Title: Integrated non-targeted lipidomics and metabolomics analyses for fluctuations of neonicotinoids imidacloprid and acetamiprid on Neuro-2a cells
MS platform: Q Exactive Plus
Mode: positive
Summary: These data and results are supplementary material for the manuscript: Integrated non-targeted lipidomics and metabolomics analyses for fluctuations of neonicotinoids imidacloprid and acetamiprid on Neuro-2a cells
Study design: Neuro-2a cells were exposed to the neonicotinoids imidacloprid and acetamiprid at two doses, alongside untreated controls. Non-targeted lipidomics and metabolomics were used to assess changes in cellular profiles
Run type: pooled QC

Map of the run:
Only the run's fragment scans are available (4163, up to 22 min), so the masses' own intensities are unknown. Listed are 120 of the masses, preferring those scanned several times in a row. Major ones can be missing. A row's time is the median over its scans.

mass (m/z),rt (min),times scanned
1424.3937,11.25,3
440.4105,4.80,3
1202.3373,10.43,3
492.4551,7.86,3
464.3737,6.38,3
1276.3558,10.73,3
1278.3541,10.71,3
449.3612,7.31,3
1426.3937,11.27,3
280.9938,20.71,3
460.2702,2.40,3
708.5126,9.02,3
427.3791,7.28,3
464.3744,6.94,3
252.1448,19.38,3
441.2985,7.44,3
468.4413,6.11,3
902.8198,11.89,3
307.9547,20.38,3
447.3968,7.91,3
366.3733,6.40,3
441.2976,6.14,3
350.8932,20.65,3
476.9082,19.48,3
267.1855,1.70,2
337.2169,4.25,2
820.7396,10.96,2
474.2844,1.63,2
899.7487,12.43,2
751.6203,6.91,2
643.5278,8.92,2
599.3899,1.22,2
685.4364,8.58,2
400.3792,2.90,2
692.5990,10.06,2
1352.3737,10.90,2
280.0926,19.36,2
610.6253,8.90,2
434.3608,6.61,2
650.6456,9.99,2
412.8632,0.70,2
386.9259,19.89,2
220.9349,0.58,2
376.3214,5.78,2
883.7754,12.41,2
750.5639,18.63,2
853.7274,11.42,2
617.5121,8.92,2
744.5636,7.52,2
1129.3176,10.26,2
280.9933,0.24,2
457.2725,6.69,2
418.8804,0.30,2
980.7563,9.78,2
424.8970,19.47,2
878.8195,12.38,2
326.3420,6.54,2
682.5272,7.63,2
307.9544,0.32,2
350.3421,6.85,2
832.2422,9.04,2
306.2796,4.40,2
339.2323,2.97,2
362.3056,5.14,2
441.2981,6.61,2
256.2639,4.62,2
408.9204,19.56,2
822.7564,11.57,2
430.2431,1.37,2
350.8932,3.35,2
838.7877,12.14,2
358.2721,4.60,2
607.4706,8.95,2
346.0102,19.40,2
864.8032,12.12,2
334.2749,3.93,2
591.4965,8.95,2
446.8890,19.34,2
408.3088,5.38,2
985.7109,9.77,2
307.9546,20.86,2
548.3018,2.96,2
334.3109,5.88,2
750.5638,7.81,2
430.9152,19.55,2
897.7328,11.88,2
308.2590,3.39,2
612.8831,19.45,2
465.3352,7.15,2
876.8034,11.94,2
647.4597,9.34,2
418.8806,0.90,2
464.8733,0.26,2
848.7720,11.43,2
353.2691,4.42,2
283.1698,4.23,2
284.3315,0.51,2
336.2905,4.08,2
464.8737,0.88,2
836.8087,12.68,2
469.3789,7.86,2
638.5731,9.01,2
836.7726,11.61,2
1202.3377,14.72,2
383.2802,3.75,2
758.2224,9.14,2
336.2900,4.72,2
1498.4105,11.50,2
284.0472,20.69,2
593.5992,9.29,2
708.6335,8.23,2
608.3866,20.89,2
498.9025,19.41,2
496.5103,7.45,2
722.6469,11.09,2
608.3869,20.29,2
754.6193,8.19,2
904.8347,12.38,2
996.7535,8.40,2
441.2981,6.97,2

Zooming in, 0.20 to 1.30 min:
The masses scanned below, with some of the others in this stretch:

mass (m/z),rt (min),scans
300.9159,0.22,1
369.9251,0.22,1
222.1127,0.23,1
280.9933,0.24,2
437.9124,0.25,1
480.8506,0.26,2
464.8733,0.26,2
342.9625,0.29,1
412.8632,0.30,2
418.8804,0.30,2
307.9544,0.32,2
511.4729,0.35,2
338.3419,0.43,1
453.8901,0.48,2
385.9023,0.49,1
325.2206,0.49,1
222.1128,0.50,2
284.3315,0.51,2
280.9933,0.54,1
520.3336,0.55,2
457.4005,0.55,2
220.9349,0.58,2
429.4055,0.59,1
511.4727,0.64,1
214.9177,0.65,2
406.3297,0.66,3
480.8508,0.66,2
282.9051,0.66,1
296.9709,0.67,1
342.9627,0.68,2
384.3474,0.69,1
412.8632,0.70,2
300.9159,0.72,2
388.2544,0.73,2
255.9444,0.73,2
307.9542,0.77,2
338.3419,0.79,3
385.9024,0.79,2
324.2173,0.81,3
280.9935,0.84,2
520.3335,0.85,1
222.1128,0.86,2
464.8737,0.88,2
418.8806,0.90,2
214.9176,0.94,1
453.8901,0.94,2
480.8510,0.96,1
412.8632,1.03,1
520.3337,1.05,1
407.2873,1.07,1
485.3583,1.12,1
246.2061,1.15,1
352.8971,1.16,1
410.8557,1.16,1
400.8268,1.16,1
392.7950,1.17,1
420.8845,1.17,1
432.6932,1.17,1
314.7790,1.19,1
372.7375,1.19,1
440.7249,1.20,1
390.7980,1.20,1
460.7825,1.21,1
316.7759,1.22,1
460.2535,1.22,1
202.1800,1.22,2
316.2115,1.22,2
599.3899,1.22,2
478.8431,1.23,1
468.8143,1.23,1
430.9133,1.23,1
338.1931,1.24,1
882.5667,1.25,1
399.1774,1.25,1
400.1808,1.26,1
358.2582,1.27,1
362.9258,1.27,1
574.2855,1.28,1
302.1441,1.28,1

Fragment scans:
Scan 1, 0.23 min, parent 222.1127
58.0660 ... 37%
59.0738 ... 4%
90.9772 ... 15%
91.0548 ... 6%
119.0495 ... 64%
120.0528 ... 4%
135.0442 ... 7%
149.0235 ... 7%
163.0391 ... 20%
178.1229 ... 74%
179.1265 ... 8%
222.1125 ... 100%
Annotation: Ion formula C12H16NO3+; adduct and structure open. Estimated probability 1.00.
Candidates for C12H16NO3 [M]+, with the chance of each:
  C[N+](C)(C)CC(=O)c1ccc(C(=O)O)cc1 (in silico), p=0.09
  C[N+](C)(C)C(C(=O)O)C(=O)c1ccccc1 (in silico), p=0.07
  something else, p=0.84
Peak formulas, by exact mass:
  58.0660 C3H8N+
  91.0548 C7H7+
  119.0495 C8H7O+
  135.0442 C8H7O2+ (C4H9NO lost)
  149.0235 C8H5O3+ (C4H11N lost)
  163.0391 C9H7O3+ (C3H9N lost)
  178.1229 C11H16NO+ (CO2 lost)
  222.1125 C12H16NO3+ precursor

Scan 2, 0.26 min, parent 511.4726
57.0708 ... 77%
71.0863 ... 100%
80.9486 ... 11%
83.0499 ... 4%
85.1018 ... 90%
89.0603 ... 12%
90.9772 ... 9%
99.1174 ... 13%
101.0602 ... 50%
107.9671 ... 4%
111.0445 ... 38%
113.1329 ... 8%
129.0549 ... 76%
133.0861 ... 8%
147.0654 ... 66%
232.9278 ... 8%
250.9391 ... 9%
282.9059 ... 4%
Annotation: Ion formula C32H63O4+; adduct and structure open. Estimated probability 0.98. Class: Fatty Acyls.
Peak formulas, by exact mass:
  57.0708 C4H9+
  71.0863 C5H11+
  83.0499 C5H7O+
  85.1018 C6H13+
  99.1174 C7H15+
  101.0602 C5H9O2+
  111.0445 C6H7O2+
  113.1329 C8H17+
  129.0549 C6H9O3+
  147.0654 C6H11O4+

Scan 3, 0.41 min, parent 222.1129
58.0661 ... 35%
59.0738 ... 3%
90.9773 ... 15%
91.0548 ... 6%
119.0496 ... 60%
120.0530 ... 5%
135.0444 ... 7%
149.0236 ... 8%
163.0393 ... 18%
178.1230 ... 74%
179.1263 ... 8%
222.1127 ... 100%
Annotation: Ion formula C12H16NO3+; adduct and structure open. Estimated probability 1.00.
Candidates for C12H16NO3 [M]+, with the chance of each:
  C[N+](C)(C)CC(=O)c1ccc(C(=O)O)cc1 (in silico), p=0.09
  C[N+](C)(C)C(C(=O)O)C(=O)c1ccccc1 (in silico), p=0.07
  something else, p=0.84
Peak formulas, by exact mass:
  58.0661 C3H8N+
  91.0548 C7H7+
  119.0496 C8H7O+
  135.0444 C8H7O2+ (C4H9NO lost)
  149.0236 C8H5O3+ (C4H11N lost)
  163.0393 C9H7O3+ (C3H9N lost)
  178.1230 C11H16NO+ (CO2 lost)
  222.1127 C12H16NO3+ precursor

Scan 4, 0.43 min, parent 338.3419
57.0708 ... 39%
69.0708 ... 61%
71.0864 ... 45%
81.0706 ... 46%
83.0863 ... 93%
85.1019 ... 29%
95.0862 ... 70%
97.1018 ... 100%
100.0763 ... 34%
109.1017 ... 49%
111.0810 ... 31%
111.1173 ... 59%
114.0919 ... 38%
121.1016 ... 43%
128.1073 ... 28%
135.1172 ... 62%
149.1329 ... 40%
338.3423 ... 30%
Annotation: C22H43NO, seen as [M+H]+: FA 22:1 amide.
Peak formulas, by exact mass:
  57.0708 C4H9+
  69.0708 C5H9+
  71.0864 C5H11+
  81.0706 C6H9+
  83.0863 C6H11+
  85.1019 C6H13+
  95.0862 C7H11+
  97.1018 C7H13+
  100.0763 C5H10NO+
  109.1017 C8H13+
  111.0810 C7H11O+
  111.1173 C8H15+
  114.0919 C6H12NO+
  121.1016 C9H13+
  128.1073 C7H14NO+
  135.1172 C10H15+
  149.1329 C11H17+
  338.3423 C22H44NO+ precursor

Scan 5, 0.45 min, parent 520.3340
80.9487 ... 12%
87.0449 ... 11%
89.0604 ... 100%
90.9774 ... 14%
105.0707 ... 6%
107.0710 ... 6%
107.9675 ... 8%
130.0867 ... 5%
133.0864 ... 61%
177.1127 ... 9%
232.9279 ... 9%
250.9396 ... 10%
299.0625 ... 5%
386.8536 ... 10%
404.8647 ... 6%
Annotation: [M+NH4]+ of C22H46O12: undecaethylene glycol, OCCOCCOCCOCCOCCOCCOCCOCCOCCOCCOCCO, or an isomer much like it. Estimated probability 0.91. Class: Organooxygen compounds.
Candidates for C22H46O12 [M+NH4]+, with the chance of each:
  undecaethylene glycol, OCCOCCOCCOCCOCCOCCOCCOCCOCCOCCOCCO, p=0.41
  something else, p=0.59
Peak formulas, by exact mass:
  87.0449 C4H7O2+
  89.0604 C4H9O2+
  105.0707 C8H9+
  107.0710 C4H11O3+
  133.0864 C6H13O3+
  177.1127 C8H17O4+

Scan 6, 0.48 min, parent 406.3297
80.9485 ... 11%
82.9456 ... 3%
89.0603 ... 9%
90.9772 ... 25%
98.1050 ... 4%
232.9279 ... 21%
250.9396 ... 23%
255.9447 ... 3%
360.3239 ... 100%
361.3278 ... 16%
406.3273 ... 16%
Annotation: Ion formula C23H45NNaO3+; adduct and structure open. This ion alone may not settle the call. Estimated probability 0.96.
Peak formulas, by exact mass:
  360.3239 C22H43NNaO+ (CH2O2 lost)
  406.3273 C23H45NNaO3+ precursor

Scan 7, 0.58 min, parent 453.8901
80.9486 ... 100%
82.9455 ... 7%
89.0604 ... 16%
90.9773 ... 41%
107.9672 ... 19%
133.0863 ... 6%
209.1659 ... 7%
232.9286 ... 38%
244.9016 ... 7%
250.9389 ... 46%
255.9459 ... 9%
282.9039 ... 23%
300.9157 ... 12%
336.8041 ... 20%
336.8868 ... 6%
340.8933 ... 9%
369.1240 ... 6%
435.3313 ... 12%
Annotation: Reads as inorganic or metal-containing ion. Estimated probability 0.80.

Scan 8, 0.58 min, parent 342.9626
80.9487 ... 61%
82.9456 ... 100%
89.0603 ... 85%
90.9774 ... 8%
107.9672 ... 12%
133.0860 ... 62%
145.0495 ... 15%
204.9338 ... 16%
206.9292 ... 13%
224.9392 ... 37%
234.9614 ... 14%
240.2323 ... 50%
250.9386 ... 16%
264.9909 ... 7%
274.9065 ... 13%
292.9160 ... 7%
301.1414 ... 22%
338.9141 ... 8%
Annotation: Low-mass fragments fit 89.0603 C4H9O2+. Often a marker: 89.0603 (polyethylene glycol unit); isomers are possible.

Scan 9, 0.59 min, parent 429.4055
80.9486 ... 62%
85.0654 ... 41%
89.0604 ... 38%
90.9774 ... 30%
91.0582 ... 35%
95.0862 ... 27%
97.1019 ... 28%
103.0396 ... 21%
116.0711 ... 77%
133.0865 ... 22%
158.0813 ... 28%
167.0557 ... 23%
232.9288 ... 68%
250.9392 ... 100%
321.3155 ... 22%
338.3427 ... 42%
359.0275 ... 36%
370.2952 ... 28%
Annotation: Neutral losses: C3H9NO2 to 338.3427. Low-mass fragments fit 133.0865 C6H13O3+, 116.0711 C5H10NO2+, 103.0396 C4H7O3+, 97.1019 C7H13+, 95.0862 C7H11+, 89.0604 C4H9O2+, 85.0654 C5H9O+. Often a marker: 133.0865 (polyethylene glycol unit), 89.0604 (polyethylene glycol unit); isomers are possible.

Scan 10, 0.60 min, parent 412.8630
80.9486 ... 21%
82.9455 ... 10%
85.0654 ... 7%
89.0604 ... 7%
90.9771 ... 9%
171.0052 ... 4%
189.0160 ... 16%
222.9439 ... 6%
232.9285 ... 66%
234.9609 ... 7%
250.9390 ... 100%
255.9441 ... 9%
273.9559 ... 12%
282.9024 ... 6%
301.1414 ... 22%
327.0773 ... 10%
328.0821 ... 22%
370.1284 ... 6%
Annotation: Low-mass fragments fit 89.0604 C4H9O2+, 85.0654 C5H9O+.

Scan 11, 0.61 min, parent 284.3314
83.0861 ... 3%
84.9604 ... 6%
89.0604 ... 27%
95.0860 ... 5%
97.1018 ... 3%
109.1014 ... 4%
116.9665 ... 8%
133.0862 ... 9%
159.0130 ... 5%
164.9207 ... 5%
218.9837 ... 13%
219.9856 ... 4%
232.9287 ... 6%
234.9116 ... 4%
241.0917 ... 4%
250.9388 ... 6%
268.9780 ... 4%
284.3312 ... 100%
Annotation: Best ion formula, uncertain: C19H42N+. The call may need more than this one scan.

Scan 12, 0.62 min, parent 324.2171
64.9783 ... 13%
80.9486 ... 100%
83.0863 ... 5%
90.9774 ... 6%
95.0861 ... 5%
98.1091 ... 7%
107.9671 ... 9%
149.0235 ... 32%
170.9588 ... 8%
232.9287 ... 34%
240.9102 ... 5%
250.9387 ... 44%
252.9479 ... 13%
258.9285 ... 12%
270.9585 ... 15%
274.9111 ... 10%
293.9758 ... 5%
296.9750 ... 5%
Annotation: Best ion formula, uncertain: C18H30NO4+. Much of the strong signal is not assigned to this ion.

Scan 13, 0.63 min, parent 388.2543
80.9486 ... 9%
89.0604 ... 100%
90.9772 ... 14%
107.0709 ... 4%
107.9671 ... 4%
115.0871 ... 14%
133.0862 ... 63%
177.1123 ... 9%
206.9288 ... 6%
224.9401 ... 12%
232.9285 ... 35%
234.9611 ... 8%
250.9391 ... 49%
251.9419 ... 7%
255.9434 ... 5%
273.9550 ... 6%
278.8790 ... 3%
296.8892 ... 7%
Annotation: [M+NH4]+ of C16H34O9, probably Octaethylene glycol, OCCOCCOCCOCCOCCOCCOCCOCCO. Estimated probability 0.87. Class: Organooxygen compounds.
Candidates for C16H34O9 [M+NH4]+, with the chance of each:
  Octaethylene glycol, OCCOCCOCCOCCOCCOCCOCCOCCO, p=0.87
  something else, p=0.13
Peak formulas, by exact mass:
  89.0604 C4H9O2+ (*CCOCCO)
  133.0862 C6H13O3+ (*CCOCCOCCO)
  177.1123 C8H17O4+ (*CCOCCOCCOCCO)

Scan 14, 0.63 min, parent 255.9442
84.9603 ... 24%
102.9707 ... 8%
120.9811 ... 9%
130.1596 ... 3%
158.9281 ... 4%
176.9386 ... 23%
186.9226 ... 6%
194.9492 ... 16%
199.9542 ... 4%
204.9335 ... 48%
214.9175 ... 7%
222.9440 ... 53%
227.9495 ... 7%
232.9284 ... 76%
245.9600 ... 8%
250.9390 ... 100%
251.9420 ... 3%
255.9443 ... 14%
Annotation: Reads as inorganic or metal-containing ion. Estimated probability 0.80.

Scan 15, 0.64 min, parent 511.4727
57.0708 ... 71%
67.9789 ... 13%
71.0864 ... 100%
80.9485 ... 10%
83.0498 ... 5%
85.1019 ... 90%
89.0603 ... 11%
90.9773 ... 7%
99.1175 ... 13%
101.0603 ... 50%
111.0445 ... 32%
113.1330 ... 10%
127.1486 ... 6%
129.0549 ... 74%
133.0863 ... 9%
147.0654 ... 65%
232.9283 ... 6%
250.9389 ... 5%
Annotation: Ion formula C32H63O4+; adduct and structure open. A better scan would help confirm this. Estimated probability 0.96.
Peak formulas, by exact mass:
  57.0708 C4H9+
  71.0864 C5H11+
  83.0498 C5H7O+
  85.1019 C6H13+
  99.1175 C7H15+
  101.0603 C5H9O2+
  111.0445 C6H7O2+
  113.1330 C8H17+
  127.1486 C9H19+
  129.0549 C6H9O3+
  147.0654 C6H11O4+

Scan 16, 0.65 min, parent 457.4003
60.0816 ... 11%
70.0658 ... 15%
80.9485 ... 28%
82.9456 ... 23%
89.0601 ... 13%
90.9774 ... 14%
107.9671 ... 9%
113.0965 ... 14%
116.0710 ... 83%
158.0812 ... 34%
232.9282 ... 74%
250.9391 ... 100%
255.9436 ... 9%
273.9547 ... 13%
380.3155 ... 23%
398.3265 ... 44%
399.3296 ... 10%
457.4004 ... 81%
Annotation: Low-mass fragments fit 116.0710 C5H10NO2+, 113.0965 C7H13O+, 89.0601 C4H9O2+, 70.0658 C4H8N+, 60.0816 C3H10N+. Often a marker: 70.0658 (proline immonium); isomers are possible.

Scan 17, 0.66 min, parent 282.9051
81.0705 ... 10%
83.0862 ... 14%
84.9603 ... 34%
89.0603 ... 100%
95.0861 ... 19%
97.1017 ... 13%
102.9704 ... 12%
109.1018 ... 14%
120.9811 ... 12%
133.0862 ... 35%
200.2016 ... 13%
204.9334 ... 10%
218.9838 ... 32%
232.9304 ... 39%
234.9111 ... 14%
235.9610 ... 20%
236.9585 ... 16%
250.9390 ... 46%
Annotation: Low-mass fragments fit 81.0705 C6H9+.

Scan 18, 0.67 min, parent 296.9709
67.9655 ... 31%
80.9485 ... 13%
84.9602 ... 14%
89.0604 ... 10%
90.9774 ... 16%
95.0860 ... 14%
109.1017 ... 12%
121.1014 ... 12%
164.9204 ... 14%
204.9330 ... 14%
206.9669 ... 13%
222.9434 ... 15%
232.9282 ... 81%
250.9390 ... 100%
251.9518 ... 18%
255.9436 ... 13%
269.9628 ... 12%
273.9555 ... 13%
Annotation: Low-mass fragments fit 95.0860 C7H11+, 89.0604 C4H9O2+.

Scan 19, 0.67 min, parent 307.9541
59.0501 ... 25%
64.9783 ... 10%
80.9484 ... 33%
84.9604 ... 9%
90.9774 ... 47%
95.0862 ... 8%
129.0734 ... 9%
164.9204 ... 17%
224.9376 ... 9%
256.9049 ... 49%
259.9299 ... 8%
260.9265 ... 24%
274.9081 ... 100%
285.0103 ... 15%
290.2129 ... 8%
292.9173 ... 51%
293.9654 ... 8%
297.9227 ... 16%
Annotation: Reads as inorganic or metal-containing ion. Estimated probability 0.80.

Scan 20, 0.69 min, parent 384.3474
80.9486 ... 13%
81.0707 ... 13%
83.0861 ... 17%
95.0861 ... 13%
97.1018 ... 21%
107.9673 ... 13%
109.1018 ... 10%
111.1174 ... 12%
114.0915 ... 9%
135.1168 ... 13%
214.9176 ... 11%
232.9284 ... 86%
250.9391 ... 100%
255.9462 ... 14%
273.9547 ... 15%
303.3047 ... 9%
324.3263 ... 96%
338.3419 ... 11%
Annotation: Ion formula C23H46NO3+; adduct and structure open. Much of the strong signal is not assigned to this ion.

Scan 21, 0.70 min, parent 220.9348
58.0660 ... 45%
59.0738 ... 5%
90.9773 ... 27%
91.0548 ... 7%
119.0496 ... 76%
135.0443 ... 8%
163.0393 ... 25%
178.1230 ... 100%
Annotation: No annotation.

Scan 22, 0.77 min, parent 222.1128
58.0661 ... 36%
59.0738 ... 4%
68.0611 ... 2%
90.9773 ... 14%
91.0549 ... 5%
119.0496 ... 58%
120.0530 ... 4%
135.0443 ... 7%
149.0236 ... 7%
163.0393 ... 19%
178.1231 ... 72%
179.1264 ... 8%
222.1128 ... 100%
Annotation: Ion formula C12H16NO3+; adduct and structure open. Estimated probability 1.00.
Candidates for C12H16NO3 [M]+, with the chance of each:
  C[N+](C)(C)CC(=O)c1ccc(C(=O)O)cc1 (in silico), p=0.09
  C[N+](C)(C)C(C(=O)O)C(=O)c1ccccc1 (in silico), p=0.07
  something else, p=0.84
Peak formulas, by exact mass:
  58.0661 C3H8N+
  91.0549 C7H7+
  119.0496 C8H7O+
  135.0443 C8H7O2+ (C4H9NO lost)
  149.0236 C8H5O3+ (C4H11N lost)
  163.0393 C9H7O3+ (C3H9N lost)
  178.1231 C11H16NO+ (CO2 lost)
  222.1128 C12H16NO3+ precursor

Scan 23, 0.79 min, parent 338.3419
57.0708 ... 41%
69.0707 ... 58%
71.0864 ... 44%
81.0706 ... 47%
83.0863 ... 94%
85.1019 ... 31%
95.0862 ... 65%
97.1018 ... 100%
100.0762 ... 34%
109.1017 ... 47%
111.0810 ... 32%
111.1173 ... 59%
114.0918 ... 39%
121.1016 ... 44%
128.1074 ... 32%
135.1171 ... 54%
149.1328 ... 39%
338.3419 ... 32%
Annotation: Ion formula C22H44NO+; adduct and structure open. Estimated probability 1.00. Class: Fatty Acyls.
Peak formulas, by exact mass:
  57.0708 C4H9+
  69.0707 C5H9+
  71.0864 C5H11+
  81.0706 C6H9+
  83.0863 C6H11+
  85.1019 C6H13+
  95.0862 C7H11+
  97.1018 C7H13+
  100.0762 C5H10NO+
  109.1017 C8H13+
  111.0810 C7H11O+
  111.1173 C8H15+
  114.0918 C6H12NO+
  121.1016 C9H13+
  128.1074 C7H14NO+
  135.1171 C10H15+
  149.1328 C11H17+
  338.3419 C22H44NO+ precursor

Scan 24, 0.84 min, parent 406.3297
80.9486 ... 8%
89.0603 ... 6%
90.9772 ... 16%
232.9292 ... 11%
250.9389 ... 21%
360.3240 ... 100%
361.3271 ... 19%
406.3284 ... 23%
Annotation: Ion formula C23H45NNaO3+; adduct and structure open. This ion alone may not settle the call. Estimated probability 0.96.
Peak formulas, by exact mass:
  360.3240 C22H43NNaO+ (CH2O2 lost)
  406.3284 C23H45NNaO3+ precursor

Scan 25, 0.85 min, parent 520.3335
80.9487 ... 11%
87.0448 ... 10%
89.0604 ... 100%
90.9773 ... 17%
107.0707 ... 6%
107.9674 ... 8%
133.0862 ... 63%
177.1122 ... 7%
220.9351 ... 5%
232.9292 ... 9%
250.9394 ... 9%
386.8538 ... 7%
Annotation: [M+NH4]+ of C22H46O12: undecaethylene glycol, OCCOCCOCCOCCOCCOCCOCCOCCOCCOCCOCCO, or an isomer much like it. Estimated probability 0.91.
Candidates for C22H46O12 [M+NH4]+, with the chance of each:
  undecaethylene glycol, OCCOCCOCCOCCOCCOCCOCCOCCOCCOCCOCCO, p=0.41
  something else, p=0.59
Peak formulas, by exact mass:
  87.0448 C4H7O2+
  89.0604 C4H9O2+
  107.0707 C4H11O3+
  133.0862 C6H13O3+
  177.1122 C8H17O4+

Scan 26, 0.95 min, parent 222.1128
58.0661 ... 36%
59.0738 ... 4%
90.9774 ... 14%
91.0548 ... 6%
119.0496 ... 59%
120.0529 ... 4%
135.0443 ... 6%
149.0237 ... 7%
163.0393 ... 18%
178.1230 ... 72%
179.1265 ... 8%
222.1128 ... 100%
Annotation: Ion formula C12H16NO3+; adduct and structure open. Estimated probability 1.00.
Candidates for C12H16NO3 [M]+, with the chance of each:
  C[N+](C)(C)CC(=O)c1ccc(C(=O)O)cc1 (in silico), p=0.09
  C[N+](C)(C)C(C(=O)O)C(=O)c1ccccc1 (in silico), p=0.07
  something else, p=0.84
Peak formulas, by exact mass:
  58.0661 C3H8N+
  91.0548 C7H7+
  119.0496 C8H7O+
  135.0443 C8H7O2+ (C4H9NO lost)
  149.0237 C8H5O3+ (C4H11N lost)
  163.0393 C9H7O3+ (C3H9N lost)
  178.1230 C11H16NO+ (CO2 lost)
  222.1128 C12H16NO3+ precursor

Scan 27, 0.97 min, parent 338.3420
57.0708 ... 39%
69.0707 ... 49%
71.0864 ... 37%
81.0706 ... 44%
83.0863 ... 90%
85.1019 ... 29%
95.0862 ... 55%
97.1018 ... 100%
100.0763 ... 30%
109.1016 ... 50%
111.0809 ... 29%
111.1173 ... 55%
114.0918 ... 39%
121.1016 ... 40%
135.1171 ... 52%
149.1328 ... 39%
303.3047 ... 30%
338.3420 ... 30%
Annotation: Ion formula C22H44NO+; adduct and structure open. Estimated probability 1.00. Class: Fatty Acyls.
Peak formulas, by exact mass:
  57.0708 C4H9+
  69.0707 C5H9+
  71.0864 C5H11+
  81.0706 C6H9+
  83.0863 C6H11+
  85.1019 C6H13+
  95.0862 C7H11+
  97.1018 C7H13+
  100.0763 C5H10NO+
  109.1016 C8H13+
  111.0809 C7H11O+
  111.1173 C8H15+
  114.0918 C6H12NO+
  121.1016 C9H13+
  135.1171 C10H15+
  149.1328 C11H17+
  303.3047 C22H39+ (H2O + NH3 lost)
  338.3420 C22H44NO+ precursor

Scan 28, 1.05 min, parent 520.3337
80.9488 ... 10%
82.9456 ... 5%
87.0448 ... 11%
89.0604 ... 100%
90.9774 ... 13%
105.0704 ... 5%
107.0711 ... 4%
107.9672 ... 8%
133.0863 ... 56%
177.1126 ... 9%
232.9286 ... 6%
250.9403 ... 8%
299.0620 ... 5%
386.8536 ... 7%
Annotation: [M+NH4]+ of C22H46O12: undecaethylene glycol, OCCOCCOCCOCCOCCOCCOCCOCCOCCOCCOCCO, or an isomer much like it. Estimated probability 0.91. Class: Organooxygen compounds.
Candidates for C22H46O12 [M+NH4]+, with the chance of each:
  undecaethylene glycol, OCCOCCOCCOCCOCCOCCOCCOCCOCCOCCOCCO, p=0.41
  something else, p=0.59
Peak formulas, by exact mass:
  87.0448 C4H7O2+
  89.0604 C4H9O2+
  105.0704 C8H9+
  133.0863 C6H13O3+
  177.1126 C8H17O4+

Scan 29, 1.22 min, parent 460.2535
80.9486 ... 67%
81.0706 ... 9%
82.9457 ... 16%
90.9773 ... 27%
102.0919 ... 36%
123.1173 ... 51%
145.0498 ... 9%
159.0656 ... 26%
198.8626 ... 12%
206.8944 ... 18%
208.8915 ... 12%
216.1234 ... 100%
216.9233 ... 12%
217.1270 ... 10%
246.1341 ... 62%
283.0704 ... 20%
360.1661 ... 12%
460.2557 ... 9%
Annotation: Low-mass fragments fit 102.0919 C5H12NO+, 81.0706 C6H9+.

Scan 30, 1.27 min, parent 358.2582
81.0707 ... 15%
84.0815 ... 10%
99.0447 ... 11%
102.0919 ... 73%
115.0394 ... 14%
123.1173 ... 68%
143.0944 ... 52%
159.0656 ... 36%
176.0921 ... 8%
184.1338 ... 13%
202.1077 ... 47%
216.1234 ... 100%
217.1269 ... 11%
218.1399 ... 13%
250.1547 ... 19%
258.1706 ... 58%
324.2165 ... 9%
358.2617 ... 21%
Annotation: Best ion formula, uncertain: C19H36NO5+. The call may need more than this one scan. Estimated probability 0.50.
Peak formulas, by exact mass:
  81.0707 C6H9+
  84.0815 C5H10N+
  99.0447 C5H7O2+
  102.0919 C5H12NO+
  115.0394 C5H7O3+
  159.0656 C7H11O4+
  176.0921 C7H14NO4+
  184.1338 C10H18NO2+
  202.1077 C9H16NO4+
  216.1234 C10H18NO4+
  218.1399 C10H20NO4+
  258.1706 C13H24NO4+
  358.2617 C19H36NO5+ precursor

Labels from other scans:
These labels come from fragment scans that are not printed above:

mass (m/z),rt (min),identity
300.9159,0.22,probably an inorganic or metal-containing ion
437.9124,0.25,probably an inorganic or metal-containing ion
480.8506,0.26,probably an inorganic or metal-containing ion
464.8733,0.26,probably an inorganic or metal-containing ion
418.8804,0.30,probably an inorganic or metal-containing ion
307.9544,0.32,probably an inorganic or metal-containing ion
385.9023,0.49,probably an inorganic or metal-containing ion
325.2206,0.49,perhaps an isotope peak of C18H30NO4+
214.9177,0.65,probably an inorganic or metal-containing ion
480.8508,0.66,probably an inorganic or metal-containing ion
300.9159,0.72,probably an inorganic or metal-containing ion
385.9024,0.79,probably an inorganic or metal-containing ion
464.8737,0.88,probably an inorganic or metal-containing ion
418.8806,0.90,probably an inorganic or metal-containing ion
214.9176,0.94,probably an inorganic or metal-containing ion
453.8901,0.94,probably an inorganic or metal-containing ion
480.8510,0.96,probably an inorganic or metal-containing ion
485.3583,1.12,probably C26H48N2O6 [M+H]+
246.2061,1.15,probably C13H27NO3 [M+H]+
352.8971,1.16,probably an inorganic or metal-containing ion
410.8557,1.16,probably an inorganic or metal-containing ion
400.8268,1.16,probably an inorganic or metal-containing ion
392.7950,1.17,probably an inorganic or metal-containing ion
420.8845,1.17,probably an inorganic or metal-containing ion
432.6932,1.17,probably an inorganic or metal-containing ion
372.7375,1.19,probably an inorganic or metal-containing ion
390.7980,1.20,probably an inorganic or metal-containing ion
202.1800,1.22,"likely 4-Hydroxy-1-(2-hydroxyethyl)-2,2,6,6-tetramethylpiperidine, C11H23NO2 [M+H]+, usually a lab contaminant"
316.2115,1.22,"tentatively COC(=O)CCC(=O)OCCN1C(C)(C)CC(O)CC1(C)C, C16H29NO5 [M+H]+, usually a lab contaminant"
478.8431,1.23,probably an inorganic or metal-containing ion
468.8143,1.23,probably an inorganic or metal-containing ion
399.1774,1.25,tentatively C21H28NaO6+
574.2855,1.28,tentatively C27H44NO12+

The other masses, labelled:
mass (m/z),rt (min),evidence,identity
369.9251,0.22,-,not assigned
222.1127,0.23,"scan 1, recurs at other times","C12H16NO3+ (perhaps background, or a peak's tail)"
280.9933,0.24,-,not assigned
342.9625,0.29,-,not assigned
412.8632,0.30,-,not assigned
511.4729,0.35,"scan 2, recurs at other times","C32H63O4+ (perhaps background, or a peak's tail)"
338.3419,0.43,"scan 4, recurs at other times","putatively FA 22:1 amide, C22H43NO [M+H]+, usually a lab contaminant (perhaps background, or a peak's tail)"
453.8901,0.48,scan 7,probably an inorganic or metal-containing ion
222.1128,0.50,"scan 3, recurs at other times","C12H16NO3+ (perhaps background, or a peak's tail)"
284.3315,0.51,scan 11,tentatively C19H42N+
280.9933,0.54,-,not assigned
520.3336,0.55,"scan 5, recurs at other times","undecaethylene glycol or an isomer, C22H46O12 [M+NH4]+, usually a lab contaminant (perhaps background, or a peak's tail)"
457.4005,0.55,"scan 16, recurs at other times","not assigned (perhaps background, or a peak's tail)"
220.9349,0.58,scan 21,not assigned
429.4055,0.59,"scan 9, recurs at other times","not assigned (perhaps background, or a peak's tail)"
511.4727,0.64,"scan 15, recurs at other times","probably C32H63O4+ (perhaps background, or a peak's tail)"
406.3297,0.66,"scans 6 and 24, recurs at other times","probably C23H45NNaO3+ (perhaps background, or a peak's tail)"
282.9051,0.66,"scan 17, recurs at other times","not assigned (perhaps background, or a peak's tail)"
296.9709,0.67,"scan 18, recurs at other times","not assigned (perhaps background, or a peak's tail)"
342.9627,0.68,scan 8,not assigned
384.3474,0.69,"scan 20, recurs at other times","probably C23H46NO3+ (the spectrum may be mixed) (perhaps background, or a peak's tail)"
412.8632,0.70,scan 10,not assigned
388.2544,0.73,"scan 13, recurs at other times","likely Octaethylene glycol, C16H34O9 [M+NH4]+, usually a lab contaminant (perhaps background, or a peak's tail)"
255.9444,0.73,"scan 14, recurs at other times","probably an inorganic or metal-containing ion (perhaps background, or a peak's tail)"
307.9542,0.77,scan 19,probably an inorganic or metal-containing ion
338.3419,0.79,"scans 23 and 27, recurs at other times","C22H44NO+ (perhaps background, or a peak's tail)"
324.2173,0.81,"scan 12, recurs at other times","tentatively C18H30NO4+ (the spectrum may be mixed) (perhaps background, or a peak's tail)"
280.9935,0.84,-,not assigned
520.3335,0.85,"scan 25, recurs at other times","undecaethylene glycol or an isomer, C22H46O12 [M+NH4]+, usually a lab contaminant (perhaps background, or a peak's tail)"
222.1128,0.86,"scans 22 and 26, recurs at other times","C12H16NO3+ (perhaps background, or a peak's tail)"
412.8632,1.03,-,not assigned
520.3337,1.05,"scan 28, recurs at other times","undecaethylene glycol or an isomer, C22H46O12 [M+NH4]+, usually a lab contaminant (perhaps background, or a peak's tail)"
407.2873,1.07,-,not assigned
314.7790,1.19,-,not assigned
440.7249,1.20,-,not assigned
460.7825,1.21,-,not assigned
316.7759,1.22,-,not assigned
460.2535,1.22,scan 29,not assigned
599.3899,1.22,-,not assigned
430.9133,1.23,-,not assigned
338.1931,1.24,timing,"probably [M+Na]+ of the molecule that gives 316.2115 (tentatively COC(=O)CCC(=O)OCCN1C(C)(C)CC(O)CC1(C)C), usually a lab contaminant"
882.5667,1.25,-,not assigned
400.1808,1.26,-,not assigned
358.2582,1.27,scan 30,tentatively C19H36NO5+
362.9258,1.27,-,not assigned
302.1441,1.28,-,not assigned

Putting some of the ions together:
- At 1.22 min, 2 masses probably come from one molecule, tentatively COC(=O)CCC(=O)OCCN1C(C)(C)CC(O)CC1(C)C (C16H29NO5), usually a lab contaminant: 316.2115 [M+H]+ and 338.1931 [M+Na]+.